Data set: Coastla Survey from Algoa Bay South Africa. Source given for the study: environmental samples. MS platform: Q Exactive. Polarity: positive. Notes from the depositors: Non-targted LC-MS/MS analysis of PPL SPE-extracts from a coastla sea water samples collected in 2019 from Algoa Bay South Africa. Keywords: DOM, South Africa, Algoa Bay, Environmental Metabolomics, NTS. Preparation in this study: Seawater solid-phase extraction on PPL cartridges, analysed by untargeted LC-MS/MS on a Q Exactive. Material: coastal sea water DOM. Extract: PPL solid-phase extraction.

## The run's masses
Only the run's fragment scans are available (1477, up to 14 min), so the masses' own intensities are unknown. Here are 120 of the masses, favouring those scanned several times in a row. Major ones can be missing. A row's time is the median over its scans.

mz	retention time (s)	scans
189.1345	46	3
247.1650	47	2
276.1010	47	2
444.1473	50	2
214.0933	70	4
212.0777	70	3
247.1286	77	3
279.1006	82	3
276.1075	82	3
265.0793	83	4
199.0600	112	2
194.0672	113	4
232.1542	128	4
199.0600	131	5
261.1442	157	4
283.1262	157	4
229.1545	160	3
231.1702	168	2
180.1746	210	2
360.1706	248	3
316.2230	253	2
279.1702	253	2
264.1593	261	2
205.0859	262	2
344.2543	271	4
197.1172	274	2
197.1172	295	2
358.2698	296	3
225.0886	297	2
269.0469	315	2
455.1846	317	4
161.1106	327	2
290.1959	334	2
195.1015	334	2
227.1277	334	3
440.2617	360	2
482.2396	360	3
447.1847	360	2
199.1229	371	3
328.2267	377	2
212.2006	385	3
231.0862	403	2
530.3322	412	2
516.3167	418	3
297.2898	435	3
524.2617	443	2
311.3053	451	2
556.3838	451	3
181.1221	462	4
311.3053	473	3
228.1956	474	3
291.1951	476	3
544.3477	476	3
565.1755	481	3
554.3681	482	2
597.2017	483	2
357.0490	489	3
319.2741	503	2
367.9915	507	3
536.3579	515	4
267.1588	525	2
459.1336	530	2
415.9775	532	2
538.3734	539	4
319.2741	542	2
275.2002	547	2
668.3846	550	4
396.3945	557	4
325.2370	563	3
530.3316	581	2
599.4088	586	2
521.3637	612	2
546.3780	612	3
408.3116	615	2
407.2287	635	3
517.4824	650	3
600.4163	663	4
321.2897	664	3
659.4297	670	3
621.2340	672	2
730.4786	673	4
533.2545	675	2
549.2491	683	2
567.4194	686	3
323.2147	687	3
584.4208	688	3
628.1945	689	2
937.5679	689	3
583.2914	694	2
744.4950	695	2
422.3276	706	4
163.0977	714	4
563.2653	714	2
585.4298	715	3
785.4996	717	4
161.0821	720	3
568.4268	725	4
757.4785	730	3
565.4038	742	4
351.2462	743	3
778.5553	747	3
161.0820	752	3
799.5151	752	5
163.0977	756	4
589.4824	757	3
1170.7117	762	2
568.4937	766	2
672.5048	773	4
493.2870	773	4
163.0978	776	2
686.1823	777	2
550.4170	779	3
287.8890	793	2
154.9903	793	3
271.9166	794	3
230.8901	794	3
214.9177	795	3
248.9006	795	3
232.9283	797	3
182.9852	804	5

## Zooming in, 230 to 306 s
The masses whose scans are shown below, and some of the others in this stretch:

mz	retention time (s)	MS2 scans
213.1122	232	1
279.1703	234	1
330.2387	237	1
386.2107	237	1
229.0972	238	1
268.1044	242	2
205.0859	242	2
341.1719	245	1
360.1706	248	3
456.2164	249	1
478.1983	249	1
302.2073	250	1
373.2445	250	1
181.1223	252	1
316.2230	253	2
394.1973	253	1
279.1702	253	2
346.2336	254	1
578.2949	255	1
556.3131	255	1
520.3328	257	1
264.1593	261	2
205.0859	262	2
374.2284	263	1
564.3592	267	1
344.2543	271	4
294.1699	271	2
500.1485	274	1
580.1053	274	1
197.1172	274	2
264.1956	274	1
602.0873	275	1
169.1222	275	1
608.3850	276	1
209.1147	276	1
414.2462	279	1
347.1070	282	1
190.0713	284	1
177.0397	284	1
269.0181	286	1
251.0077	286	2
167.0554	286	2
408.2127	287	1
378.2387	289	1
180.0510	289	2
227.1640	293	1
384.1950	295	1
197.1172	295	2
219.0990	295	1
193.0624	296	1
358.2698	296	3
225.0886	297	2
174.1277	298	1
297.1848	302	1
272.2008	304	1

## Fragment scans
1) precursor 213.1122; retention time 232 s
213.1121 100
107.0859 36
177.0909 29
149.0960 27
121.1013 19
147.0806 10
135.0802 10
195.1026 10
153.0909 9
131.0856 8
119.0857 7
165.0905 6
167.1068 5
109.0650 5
Ion C11H17O4+, likely [M+H]+ of C11H16O4; structure open. (p = 0.90).
Assigned peaks:
  m/z 107.0859 C8H11+
  m/z 109.0650 C7H9O+
  m/z 119.0857 C9H11+ (loss of C2H6O4)
  m/z 121.1013 C9H13+ (loss of C2H4O4)
  m/z 131.0856 C10H11+
  m/z 135.0802 C9H11O+ (loss of C2H6O3)
  m/z 147.0806 C10H11O+
  m/z 149.0960 C10H13O+ (loss of CH2O2 + H2O)
  m/z 153.0909 C9H13O2+ (loss of C2H4O2)
  m/z 165.0905 C10H13O2+ (loss of CH4O2)
  m/z 167.1068 C10H15O2+ (loss of CH2O2)
  m/z 177.0909 C11H13O2+ (loss of 2 H2O)
  m/z 195.1026 C11H15O3+ (loss of H2O)
  m/z 213.1121 precursor

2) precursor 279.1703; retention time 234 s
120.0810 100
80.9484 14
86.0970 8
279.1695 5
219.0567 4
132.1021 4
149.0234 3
Ion C15H23N2O3+, likely [M+H]+ of C15H22N2O3; structure open. (p = 0.99). Likely class: Carboxylic acids and derivatives.
Assigned peaks:
  m/z 86.0970 C5H12N+
  m/z 120.0810 C8H10N+
  m/z 279.1695 precursor

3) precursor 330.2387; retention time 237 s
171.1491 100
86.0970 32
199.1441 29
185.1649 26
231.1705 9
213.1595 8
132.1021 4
Ion C16H32N3O4+, likely [M+H]+ of C16H31N3O4; structure open. (p = 1.00).
Chance of each structure for C16H31N3O4 [M+H]+:
  25% Val-Val-Ile, CCC(C)C(NC(=O)C(NC(=O)C(N)C(C)C)C(C)C)C(=O)O
  16% Val-Val-Leu, CC(C)CC(NC(=O)C(NC(=O)C(N)C(C)C)C(C)C)C(=O)O
  59% none of these
Assigned peaks:
  m/z 86.0970 C5H12N+
  m/z 171.1491 C9H19N2O+
  m/z 185.1649 C10H21N2O+
  m/z 199.1441 C10H19N2O2+
  m/z 213.1595 C11H21N2O2+
  m/z 231.1705 C11H23N2O3+ (loss of C5H9NO)

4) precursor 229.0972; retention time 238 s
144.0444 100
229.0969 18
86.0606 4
Best ion formula, uncertain: C13H13N2O2+. (p = 0.78).
Assigned peaks:
  m/z 144.0444 C9H6NO+ (loss of C4H7NO)
  m/z 229.0969 precursor

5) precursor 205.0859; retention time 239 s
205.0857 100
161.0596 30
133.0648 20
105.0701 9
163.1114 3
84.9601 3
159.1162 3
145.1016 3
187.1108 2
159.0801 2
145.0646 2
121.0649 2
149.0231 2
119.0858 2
Composition C12H13O3+; not identified further. (p = 1.00).
Assigned peaks:
  m/z 105.0701 C8H9+
  m/z 119.0858 C9H11+ (loss of C3H2O3)
  m/z 121.0649 C8H9O+ (loss of C4H4O2)
  m/z 133.0648 C9H9O+ (loss of C3H4O2)
  m/z 145.0646 C10H9O+ (loss of C2H4O2)
  m/z 149.0231 C8H5O3+ (loss of C4H8)
  m/z 159.0801 C11H11O+ (loss of CH2O2)
  m/z 161.0596 C10H9O2+ (loss of C2H4O)
  m/z 205.0857 precursor

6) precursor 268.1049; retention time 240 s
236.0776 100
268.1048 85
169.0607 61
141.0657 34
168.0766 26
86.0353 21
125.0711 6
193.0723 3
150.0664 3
Ion C10H14N5O4+, likely [M+H]+ of C10H13N5O4; structure open. (p = 0.98). Likely class: Diazines.
Assigned peaks:
  m/z 125.0711 C6H9N2O+
  m/z 141.0657 C6H9N2O2+
  m/z 168.0766 C7H10N3O2+
  m/z 169.0607 C7H9N2O3+ (loss of C3H5N3O)
  m/z 236.0776 C9H10N5O3+ (loss of CH4O)
  m/z 268.1048 precursor

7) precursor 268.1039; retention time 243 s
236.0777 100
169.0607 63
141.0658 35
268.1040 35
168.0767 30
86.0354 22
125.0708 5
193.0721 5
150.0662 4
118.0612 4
Ion C10H14N5O4+, likely [M+H]+ of C10H13N5O4; structure open. (p = 0.98). Likely class: Diazines.
Assigned peaks:
  m/z 125.0708 C6H9N2O+
  m/z 141.0658 C6H9N2O2+
  m/z 150.0662 C7H8N3O+
  m/z 168.0767 C7H10N3O2+
  m/z 169.0607 C7H9N2O3+ (loss of C3H5N3O)
  m/z 193.0721 C8H9N4O2+ (loss of C2H5NO2)
  m/z 236.0777 C9H10N5O3+ (loss of CH4O)
  m/z 268.1040 precursor

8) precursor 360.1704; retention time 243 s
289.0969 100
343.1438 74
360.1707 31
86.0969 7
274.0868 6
Best ion formula, uncertain: C22H22N3O2+. (p = 0.74).
Assigned peaks:
  m/z 86.0969 C5H12N+
  m/z 274.0868 C18H12NO2+ (loss of C4H10N2)
  m/z 289.0969 C18H13N2O2+ (loss of C4H9N)
  m/z 343.1438 C22H19N2O2+ (loss of NH3)
  m/z 360.1707 precursor

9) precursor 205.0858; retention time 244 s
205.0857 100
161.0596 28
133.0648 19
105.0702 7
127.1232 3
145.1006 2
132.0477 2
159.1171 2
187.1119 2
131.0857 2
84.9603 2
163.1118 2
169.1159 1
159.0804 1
Composition C12H13O3+; not identified further. (p = 1.00).
Assigned peaks:
  m/z 105.0702 C8H9+
  m/z 131.0857 C10H11+ (loss of C2H2O3)
  m/z 133.0648 C9H9O+ (loss of C3H4O2)
  m/z 159.0804 C11H11O+ (loss of CH2O2)
  m/z 161.0596 C10H9O2+ (loss of C2H4O)
  m/z 205.0857 precursor

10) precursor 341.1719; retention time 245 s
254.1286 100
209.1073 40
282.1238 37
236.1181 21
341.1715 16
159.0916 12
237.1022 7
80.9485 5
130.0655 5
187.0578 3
Fragments with one fitting formula: 159.0916 C10H11N2+. Candidate ion formulas, none certain: C17H21N6O2+ 0.47. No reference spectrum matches.

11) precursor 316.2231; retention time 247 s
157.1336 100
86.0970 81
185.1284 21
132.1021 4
Ion C15H30N3O4+, likely [M+H]+ of C15H29N3O4; structure open. (p = 1.00).
Chance of each structure for C15H29N3O4 [M+H]+:
  8% Ala-Ile-Ile, CCC(C)C(NC(=O)C(NC(=O)C(C)N)C(C)CC)C(=O)O
  6% Ala-Ile-Leu, CCC(C)C(NC(=O)C(C)N)C(=O)NC(CC(C)C)C(=O)O
  5% Ala-Leu-Ile, CCC(C)C(NC(=O)C(CC(C)C)NC(=O)C(C)N)C(=O)O
  3% Ala-Leu-Leu, CC(C)CC(NC(=O)C(CC(C)C)NC(=O)C(C)N)C(=O)O
  78% none of these
Assigned peaks:
  m/z 86.0970 C5H12N+
  m/z 157.1336 C8H17N2O+
  m/z 185.1284 C9H17N2O2+

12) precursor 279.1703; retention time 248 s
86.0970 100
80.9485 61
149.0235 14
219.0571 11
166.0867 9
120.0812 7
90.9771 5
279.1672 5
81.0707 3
Ion C15H23N2O3+, likely [M+H]+ of C15H22N2O3; structure open. (p = 0.96). Likely class: Carboxylic acids and derivatives.
Chance of each structure for C15H22N2O3 [M+H]+:
  20% H-Leu-Phe-OH, CC(C)CC(N)C(=O)NC(Cc1ccccc1)C(=O)O
  12% H-Ile-Phe, CCC(C)C(N)C(=O)NC(Cc1ccccc1)C(=O)O
  68% none of these
Assigned peaks:
  m/z 86.0970 C5H12N+
  m/z 120.0812 C8H10N+
  m/z 149.0235 C8H5O3+
  m/z 166.0867 C9H12NO2+

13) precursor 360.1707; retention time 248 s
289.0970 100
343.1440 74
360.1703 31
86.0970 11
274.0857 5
Best ion formula, uncertain: C22H22N3O2+. (p = 0.74).
Assigned peaks:
  m/z 86.0970 C5H12N+
  m/z 274.0857 C18H12NO2+ (loss of C4H10N2)
  m/z 289.0970 C18H13N2O2+ (loss of C4H9N)
  m/z 343.1440 C22H19N2O2+ (loss of NH3)
  m/z 360.1703 precursor

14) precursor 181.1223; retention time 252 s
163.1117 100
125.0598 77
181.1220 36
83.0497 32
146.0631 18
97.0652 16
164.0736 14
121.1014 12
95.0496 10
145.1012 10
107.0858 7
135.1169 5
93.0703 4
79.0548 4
Composition C11H17O2+; not identified further. (p = 1.00).
Assigned peaks:
  m/z 79.0548 C6H7+
  m/z 83.0497 C5H7O+ (loss of C6H10O)
  m/z 93.0703 C7H9+ (loss of C4H8O2)
  m/z 95.0496 C6H7O+ (loss of C5H10O)
  m/z 97.0652 C6H9O+ (loss of C5H8O)
  m/z 107.0858 C8H11+ (loss of C3H6O2)
  m/z 121.1014 C9H13+ (loss of C2H4O2)
  m/z 125.0598 C7H9O2+ (loss of C4H8)
  m/z 135.1169 C10H15+ (loss of CH2O2)
  m/z 145.1012 C11H13+ (loss of 2 H2O)
  m/z 163.1117 C11H15O+ (loss of H2O)
  m/z 181.1220 precursor

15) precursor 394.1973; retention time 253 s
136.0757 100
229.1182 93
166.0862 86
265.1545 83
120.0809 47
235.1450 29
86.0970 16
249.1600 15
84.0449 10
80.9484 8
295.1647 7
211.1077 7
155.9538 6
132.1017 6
Ion C19H28N3O6+, likely [M+H]+ of C19H27N3O6; structure open. (p = 0.99). Likely class: Carboxylic acids and derivatives.
Chance of each structure for C19H27N3O6 [M+H]+:
  12% CC(C)C(NC(=O)CCC(N)C(=O)O)C(=O)NC(Cc1ccccc1)C(=O)O (in silico)
  88% none of these
Assigned peaks:
  m/z 84.0449 C4H6NO+
  m/z 86.0970 C5H12N+
  m/z 120.0809 C8H10N+
  m/z 132.1017 C6H14NO2+
  m/z 136.0757 C8H10NO+
  m/z 166.0862 C9H12NO2+
  m/z 211.1077 C10H15N2O3+
  m/z 229.1182 C10H17N2O4+
  m/z 235.1450 C13H19N2O2+
  m/z 249.1600 C14H21N2O2+
  m/z 265.1545 C14H21N2O3+
  m/z 295.1647 C15H23N2O4+ (loss of C4H5NO2)

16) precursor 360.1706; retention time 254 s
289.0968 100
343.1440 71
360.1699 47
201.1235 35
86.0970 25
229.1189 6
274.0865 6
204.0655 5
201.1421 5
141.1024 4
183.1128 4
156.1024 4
Best ion formula, uncertain: C22H22N3O2+. (p = 0.74).
Assigned peaks:
  m/z 86.0970 C5H12N+
  m/z 141.1024 C7H13N2O+
  m/z 274.0865 C18H12NO2+ (loss of C4H10N2)
  m/z 289.0968 C18H13N2O2+ (loss of C4H9N)
  m/z 343.1440 C22H19N2O2+ (loss of NH3)
  m/z 360.1699 precursor

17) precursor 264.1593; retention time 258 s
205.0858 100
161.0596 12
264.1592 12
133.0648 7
Ion C15H22NO3+, likely [M]+ of C15H22NO3; structure open. (p = 0.86).
Chance of each structure for C15H22NO3 [M]+:
  8% COc1ccc(C=CC(=O)OCC[N+](C)(C)C)cc1
  3% COc1ccccc1C=CC(=O)OCC[N+](C)(C)C (in silico)
  89% none of these
Assigned peaks:
  m/z 133.0648 C9H9O+
  m/z 161.0596 C10H9O2+
  m/z 205.0858 C12H13O3+ (loss of C3H9N)
  m/z 264.1592 precursor

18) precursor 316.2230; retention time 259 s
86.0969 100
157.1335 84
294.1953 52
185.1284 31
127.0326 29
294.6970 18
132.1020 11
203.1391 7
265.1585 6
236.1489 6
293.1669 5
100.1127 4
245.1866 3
Ion C15H30N3O4+, likely [M+H]+ of C15H29N3O4; structure open. (p = 0.95).
Chance of each structure for C15H29N3O4 [M+H]+:
  13% Leu-Ala-Leu, CC(C)CC(N)C(=O)NC(C)C(=O)NC(CC(C)C)C(=O)O
  87% none of these
Assigned peaks:
  m/z 86.0969 C5H12N+
  m/z 132.1020 C6H14NO2+
  m/z 157.1335 C8H17N2O+
  m/z 185.1284 C9H17N2O2+
  m/z 203.1391 C9H19N2O3+

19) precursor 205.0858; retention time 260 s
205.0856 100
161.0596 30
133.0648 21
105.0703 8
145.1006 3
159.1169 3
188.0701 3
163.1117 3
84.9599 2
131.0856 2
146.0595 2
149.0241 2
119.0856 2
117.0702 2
Composition C12H13O3+; not identified further. (p = 1.00).
Assigned peaks:
  m/z 105.0703 C8H9+
  m/z 117.0702 C9H9+ (loss of C3H4O3)
  m/z 119.0856 C9H11+ (loss of C3H2O3)
  m/z 131.0856 C10H11+ (loss of C2H2O3)
  m/z 133.0648 C9H9O+ (loss of C3H4O2)
  m/z 149.0241 C8H5O3+ (loss of C4H8)
  m/z 161.0596 C10H9O2+ (loss of C2H4O)
  m/z 205.0856 precursor

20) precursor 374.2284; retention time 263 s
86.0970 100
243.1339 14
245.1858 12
Tentatively CC(C)CC(NC(=O)C(CC(C)C)NC(=O)CCC(N)C(=O)O)C(=O)O or a related isomer (C17H31N3O6, [M+H]+). (p = 0.52). Likely class: Carboxylic acids and derivatives.
Chance of each structure for C17H31N3O6 [M+H]+:
  41% CC(C)CC(NC(=O)C(CC(C)C)NC(=O)CCC(N)C(=O)O)C(=O)O
  4% CCCCC(NC(=O)C(CC(C)C)NC(=O)CCC(N)C(=O)O)C(=O)O
  55% none of these
Assigned peaks:
  m/z 86.0970 C5H12N+
  m/z 243.1339 C11H19N2O4+
  m/z 245.1858 C12H25N2O3+

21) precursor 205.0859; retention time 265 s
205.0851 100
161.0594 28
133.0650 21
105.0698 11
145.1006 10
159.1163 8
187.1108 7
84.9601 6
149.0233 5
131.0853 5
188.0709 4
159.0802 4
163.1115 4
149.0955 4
Composition C12H13O3+; not identified further. (p = 1.00).
Assigned peaks:
  m/z 105.0698 C8H9+
  m/z 131.0853 C10H11+ (loss of C2H2O3)
  m/z 133.0650 C9H9O+ (loss of C3H4O2)
  m/z 149.0233 C8H5O3+ (loss of C4H8)
  m/z 149.0955 C10H13O+ (loss of C2O2)
  m/z 159.0802 C11H11O+ (loss of CH2O2)
  m/z 161.0594 C10H9O2+ (loss of C2H4O)
  m/z 205.0851 precursor

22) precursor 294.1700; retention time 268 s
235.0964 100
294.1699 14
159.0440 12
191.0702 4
Composition C16H24NO4+; not identified further. (p = 0.94).
Assigned peaks:
  m/z 159.0440 C10H7O2+
  m/z 235.0964 C13H15O4+ (loss of C3H9N)
  m/z 294.1699 precursor

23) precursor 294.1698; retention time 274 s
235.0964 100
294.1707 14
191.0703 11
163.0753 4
Composition C16H24NO4+; not identified further. (p = 1.00). Likely class: Cinnamic acids and derivatives.
Assigned peaks:
  m/z 191.0703 C11H11O3+
  m/z 235.0964 C13H15O4+ (loss of C3H9N)
  m/z 294.1707 precursor

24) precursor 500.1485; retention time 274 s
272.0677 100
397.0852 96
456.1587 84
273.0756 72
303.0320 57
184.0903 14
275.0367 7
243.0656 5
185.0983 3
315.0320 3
Best ion formula, uncertain: C24H26N3O7S+. (p = 0.56).
Chance of each structure for C24H25N3O7S [M+H]+:
  22% COCCN1C(=O)C(=O)C(=C(O)c2cccc(S(=O)(=O)N(C)C)c2)C12C(=O)N(C)c1ccccc12
  7% COCCN1C(=O)C(=O)C(=C(O)c2ccc(S(=O)(=O)N(C)C)cc2)C12C(=O)N(C)c1ccccc12
  71% none of these
Assigned peaks:
  m/z 184.0903 C8H14N3S+
  m/z 303.0320 C15H11O5S+
  m/z 397.0852 C20H17N2O5S+
  m/z 456.1587 C23H26N3O5S+ (loss of CO2)

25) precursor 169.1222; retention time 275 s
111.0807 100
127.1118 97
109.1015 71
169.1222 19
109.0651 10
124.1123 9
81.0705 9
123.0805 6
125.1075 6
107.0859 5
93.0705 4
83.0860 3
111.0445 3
Composition C10H17O2+; not identified further. (p = 1.00).
Assigned peaks:
  m/z 81.0705 C6H9+ (loss of C4H8O2)
  m/z 107.0859 C8H11+ (loss of C2H6O2)
  m/z 109.0651 C7H9O+ (loss of C3H8O)
  m/z 109.1015 C8H13+ (loss of C2H4O2)
  m/z 111.0807 C7H11O+ (loss of C3H6O)
  m/z 123.0805 C8H11O+ (loss of C2H6O)
  m/z 127.1118 C8H15O+ (loss of C2H2O)
  m/z 169.1222 precursor

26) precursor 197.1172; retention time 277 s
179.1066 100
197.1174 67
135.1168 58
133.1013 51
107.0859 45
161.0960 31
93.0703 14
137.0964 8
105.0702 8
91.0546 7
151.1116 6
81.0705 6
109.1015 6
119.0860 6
Loliolide, C11H16O3, [M+H]+, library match (level 2). SMILES CC1(C)CC(O)CC2(C)OC(=O)C=C12. (Organoheterocyclic compounds > Benzofurans).
Assigned peaks:
  m/z 81.0705 C6H9+
  m/z 91.0546 C7H7+
  m/z 93.0703 C7H9+
  m/z 105.0702 C8H9+ (loss of C3H8O3)
  m/z 107.0859 C8H11+ (loss of C3H6O3)
  m/z 109.1015 C8H13+ (loss of C3H4O3)
  m/z 119.0860 C9H11+ (loss of C2H6O3)
  m/z 133.1013 C10H13+ (loss of CH2O2 + H2O)
  m/z 135.1168 C10H15+ (loss of CH2O3)
  m/z 137.0964 C9H13O+ (loss of C2H4O2)
  m/z 151.1116 C10H15O+ (loss of CH2O2)
  m/z 161.0960 C11H13O+ (loss of 2 H2O)
  m/z 179.1066 C11H15O2+ (loss of H2O)
  m/z 197.1174 precursor

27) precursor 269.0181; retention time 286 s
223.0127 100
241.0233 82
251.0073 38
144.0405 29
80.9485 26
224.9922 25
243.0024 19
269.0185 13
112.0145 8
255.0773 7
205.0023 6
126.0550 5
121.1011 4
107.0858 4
Reads as metal adduct ion. (p = 0.65)

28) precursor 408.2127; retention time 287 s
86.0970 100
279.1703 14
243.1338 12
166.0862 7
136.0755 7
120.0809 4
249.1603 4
Ion C20H30N3O6+, likely [M+H]+ of C20H29N3O6; structure open. (p = 1.00). Likely class: Carboxylic acids and derivatives.
Chance of each structure for C20H29N3O6 [M+H]+:
  20% CC(C)CC(NC(=O)CCC(N)C(=O)O)C(=O)NC(Cc1ccccc1)C(=O)O (in silico)
  12% CCC(C)C(NC(=O)CCC(N)C(=O)O)C(=O)NC(Cc1ccccc1)C(=O)O
  68% none of these
Assigned peaks:
  m/z 86.0970 C5H12N+
  m/z 120.0809 C8H10N+
  m/z 136.0755 C8H10NO+
  m/z 166.0862 C9H12NO2+
  m/z 243.1338 C11H19N2O4+
  m/z 279.1703 C15H23N2O3+

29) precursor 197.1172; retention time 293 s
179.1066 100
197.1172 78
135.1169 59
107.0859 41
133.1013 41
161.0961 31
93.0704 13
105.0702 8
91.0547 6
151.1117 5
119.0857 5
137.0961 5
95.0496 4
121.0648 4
Neutral formula C11H16O3 ([M+H]+); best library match Loliolide, SMILES CC1(C)CC(O)CC2(C)OC(=O)C=C12. (Organoheterocyclic compounds / Benzofurans).
Assigned peaks:
  m/z 91.0547 C7H7+
  m/z 93.0704 C7H9+
  m/z 95.0496 C6H7O+
  m/z 105.0702 C8H9+ (loss of C3H8O3)
  m/z 107.0859 C8H11+ (loss of C3H6O3)
  m/z 119.0857 C9H11+ (loss of C2H6O3)
  m/z 121.0648 C8H9O+ (loss of C3H8O2)
  m/z 133.1013 C10H13+ (loss of CH2O2 + H2O)
  m/z 135.1169 C10H15+ (loss of CH2O3)
  m/z 137.0961 C9H13O+ (loss of C2H4O2)
  m/z 151.1117 C10H15O+ (loss of CH2O2)
  m/z 161.0961 C11H13O+ (loss of 2 H2O)
  m/z 179.1066 C11H15O2+ (loss of H2O)
  m/z 197.1172 precursor

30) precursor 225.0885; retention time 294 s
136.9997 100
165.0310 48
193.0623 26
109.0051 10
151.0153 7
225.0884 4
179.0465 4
Ion C8H18O5P+, likely [M+H]+ of C8H17O5P; structure open. (p = 0.99). Likely class: Organic phosphonic acids and derivatives.
Chance of each structure for C8H17O5P [M+H]+:
  17% methyl 3-diethoxyphosphorylpropanoate, CCOP(=O)(CCC(=O)OC)OCC
  6% 1-diethoxyphosphoryl-3-methoxypropan-2-one, CCOP(=O)(CC(=O)COC)OCC
  77% none of these
Assigned peaks:
  m/z 109.0051 C2H6O3P+
  m/z 136.9997 C3H6O4P+ (loss of C5H12O)
  m/z 151.0153 C4H8O4P+ (loss of C4H10O)
  m/z 165.0310 C5H10O4P+ (loss of C3H8O)
  m/z 193.0623 C7H14O4P+ (loss of CH4O)
  m/z 225.0884 precursor

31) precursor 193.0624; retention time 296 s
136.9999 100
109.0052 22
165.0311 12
Best ion formula, uncertain: C7H14O4P+. (p = 0.73).
Chance of each structure:
  7% 3-diethoxyphosphorylpropanoic acid, CCOP(=O)(CCC(=O)O)OCC as [M+H-H2O]+
  4% 3-diethoxyphosphorylprop-2-enal, CCOP(=O)(C=CC=O)OCC as [M+H]+
  89% none of these
Assigned peaks:
  m/z 109.0052 C2H6O3P+ (loss of C5H8O)
  m/z 136.9999 C3H6O4P+ (loss of C4H8)
  m/z 165.0311 C5H10O4P+ (loss of C2H4)

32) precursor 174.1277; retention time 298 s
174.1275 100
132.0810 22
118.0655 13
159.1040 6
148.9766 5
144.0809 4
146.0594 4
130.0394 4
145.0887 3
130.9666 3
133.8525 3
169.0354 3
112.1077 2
Ion C12H16N+, likely [M+H]+ of C12H15N; structure open. (p = 0.91).
Chance of each structure for C12H15N [M+H]+:
  33% 2,2,4-Trimethyl-1,2-dihydroquinoline, CC1=CC(C)(C)Nc2ccccc21
  4% 8b-methyl-2,3,3a,4-tetrahydro-1H-cyclopenta[b]indole, CC12CCCC1Nc1ccccc12
  63% none of these
Assigned peaks:
  m/z 118.0655 C8H8N+ (loss of C4H8)
  m/z 132.0810 C9H10N+ (loss of C3H6)
  m/z 144.0809 C10H10N+ (loss of C2H6)
  m/z 145.0887 C10H11N+•
  m/z 159.1040 C11H13N+•
  m/z 174.1275 precursor

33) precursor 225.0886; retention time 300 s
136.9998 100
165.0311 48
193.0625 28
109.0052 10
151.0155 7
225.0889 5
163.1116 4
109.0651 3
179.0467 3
Ion C8H18O5P+, likely [M+H]+ of C8H17O5P; structure open. (p = 0.99). Likely class: Organic phosphonic acids and derivatives.
Chance of each structure for C8H17O5P [M+H]+:
  17% methyl 3-diethoxyphosphorylpropanoate, CCOP(=O)(CCC(=O)OC)OCC
  6% 1-diethoxyphosphoryl-3-methoxypropan-2-one, CCOP(=O)(CC(=O)COC)OCC
  77% none of these
Assigned peaks:
  m/z 109.0052 C2H6O3P+
  m/z 136.9998 C3H6O4P+ (loss of C5H12O)
  m/z 151.0155 C4H8O4P+ (loss of C4H10O)
  m/z 165.0311 C5H10O4P+ (loss of C3H8O)
  m/z 193.0625 C7H14O4P+ (loss of CH4O)
  m/z 225.0889 precursor

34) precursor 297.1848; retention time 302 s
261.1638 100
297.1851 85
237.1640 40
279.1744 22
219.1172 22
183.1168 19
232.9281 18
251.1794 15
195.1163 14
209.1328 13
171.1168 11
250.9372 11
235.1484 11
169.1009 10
Composition C20H25O2+; not identified further. (p = 1.00).
Assigned peaks:
  m/z 169.1009 C13H13+
  m/z 171.1168 C13H15+
  m/z 183.1168 C14H15+
  m/z 195.1163 C15H15+
  m/z 209.1328 C16H17+ (loss of C4H8O2)
  m/z 219.1172 C17H15+
  m/z 235.1484 C18H19+ (loss of C2H6O2)
  m/z 237.1640 C18H21+ (loss of C2H4O2)
  m/z 251.1794 C19H23+ (loss of CH2O2)
  m/z 261.1638 C20H21+ (loss of 2 H2O)
  m/z 279.1744 C20H23O+ (loss of H2O)
  m/z 297.1851 precursor

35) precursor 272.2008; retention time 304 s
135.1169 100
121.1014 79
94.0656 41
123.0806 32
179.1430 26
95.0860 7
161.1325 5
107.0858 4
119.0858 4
Composition C18H26NO+; not identified further. (p = 1.00).
Assigned peaks:
  m/z 94.0656 C6H8N+
  m/z 95.0860 C7H11+
  m/z 107.0858 C8H11+
  m/z 121.1014 C9H13+
  m/z 123.0806 C8H11O+
  m/z 135.1169 C10H15+
  m/z 161.1325 C12H17+
  m/z 179.1430 C12H19O+ (loss of C6H7N)

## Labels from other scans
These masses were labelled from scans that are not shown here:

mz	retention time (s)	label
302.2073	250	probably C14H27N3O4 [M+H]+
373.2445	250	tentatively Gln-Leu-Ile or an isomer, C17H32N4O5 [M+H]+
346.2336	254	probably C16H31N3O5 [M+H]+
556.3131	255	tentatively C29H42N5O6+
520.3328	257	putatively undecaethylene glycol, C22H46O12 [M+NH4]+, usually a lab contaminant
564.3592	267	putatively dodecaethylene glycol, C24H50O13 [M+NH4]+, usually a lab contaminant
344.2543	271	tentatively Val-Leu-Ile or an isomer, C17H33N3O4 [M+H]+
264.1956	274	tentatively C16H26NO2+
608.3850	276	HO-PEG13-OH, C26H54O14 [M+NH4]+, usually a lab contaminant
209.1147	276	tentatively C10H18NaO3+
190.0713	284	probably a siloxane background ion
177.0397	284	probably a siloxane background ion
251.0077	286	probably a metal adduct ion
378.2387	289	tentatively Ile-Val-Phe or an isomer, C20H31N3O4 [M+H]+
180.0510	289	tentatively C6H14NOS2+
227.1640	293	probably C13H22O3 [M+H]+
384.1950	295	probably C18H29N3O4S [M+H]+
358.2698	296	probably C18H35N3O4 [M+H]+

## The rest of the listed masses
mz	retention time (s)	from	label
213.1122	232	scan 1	probably C11H16O4 [M+H]+
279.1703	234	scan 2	probably C15H22N2O3 [M+H]+
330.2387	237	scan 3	probably C16H31N3O4 [M+H]+
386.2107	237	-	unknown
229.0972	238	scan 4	tentatively C13H13N2O2+
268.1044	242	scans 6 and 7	probably C10H13N5O4 [M+H]+
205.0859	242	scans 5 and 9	C12H13O3+
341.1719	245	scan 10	unknown
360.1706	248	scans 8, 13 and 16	tentatively C22H22N3O2+
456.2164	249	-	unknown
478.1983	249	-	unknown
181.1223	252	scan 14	C11H17O2+
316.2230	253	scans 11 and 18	probably C15H29N3O4 [M+H]+
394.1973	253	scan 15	probably C19H27N3O6 [M+H]+
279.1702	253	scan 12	probably C15H22N2O3 [M+H]+
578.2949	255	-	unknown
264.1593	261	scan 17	probably C15H22NO3 [M]+
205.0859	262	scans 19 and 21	C12H13O3+
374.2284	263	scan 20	tentatively CC(C)CC(NC(=O)C(CC(C)C)NC(=O)CCC(N)C(=O)O)C(=O)O or an isomer, C17H31N3O6 [M+H]+
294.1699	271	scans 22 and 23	C16H24NO4+
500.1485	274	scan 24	tentatively C24H26N3O7S+
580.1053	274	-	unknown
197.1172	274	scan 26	putatively Loliolide, C11H16O3 [M+H]+
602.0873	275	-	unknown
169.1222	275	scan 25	C10H17O2+
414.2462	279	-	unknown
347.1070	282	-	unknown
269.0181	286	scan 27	probably a metal adduct ion
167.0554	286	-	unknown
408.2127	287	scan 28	probably C20H29N3O6 [M+H]+
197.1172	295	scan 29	putatively Loliolide, C11H16O3 [M+H]+
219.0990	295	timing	probably [M+Na]+ of the molecule that gives 197.1172 (putatively Loliolide)
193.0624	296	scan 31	tentatively C7H14O4P+
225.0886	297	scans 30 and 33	probably C8H17O5P [M+H]+
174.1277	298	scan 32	probably C12H15N [M+H]+
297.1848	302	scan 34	C20H25O2+
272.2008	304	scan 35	C18H26NO+

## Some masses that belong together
- At 295 s, 2 masses probably come from one molecule, putatively Loliolide (C11H16O3): 197.1172 [M+H]+ and 219.0990 [M+Na]+.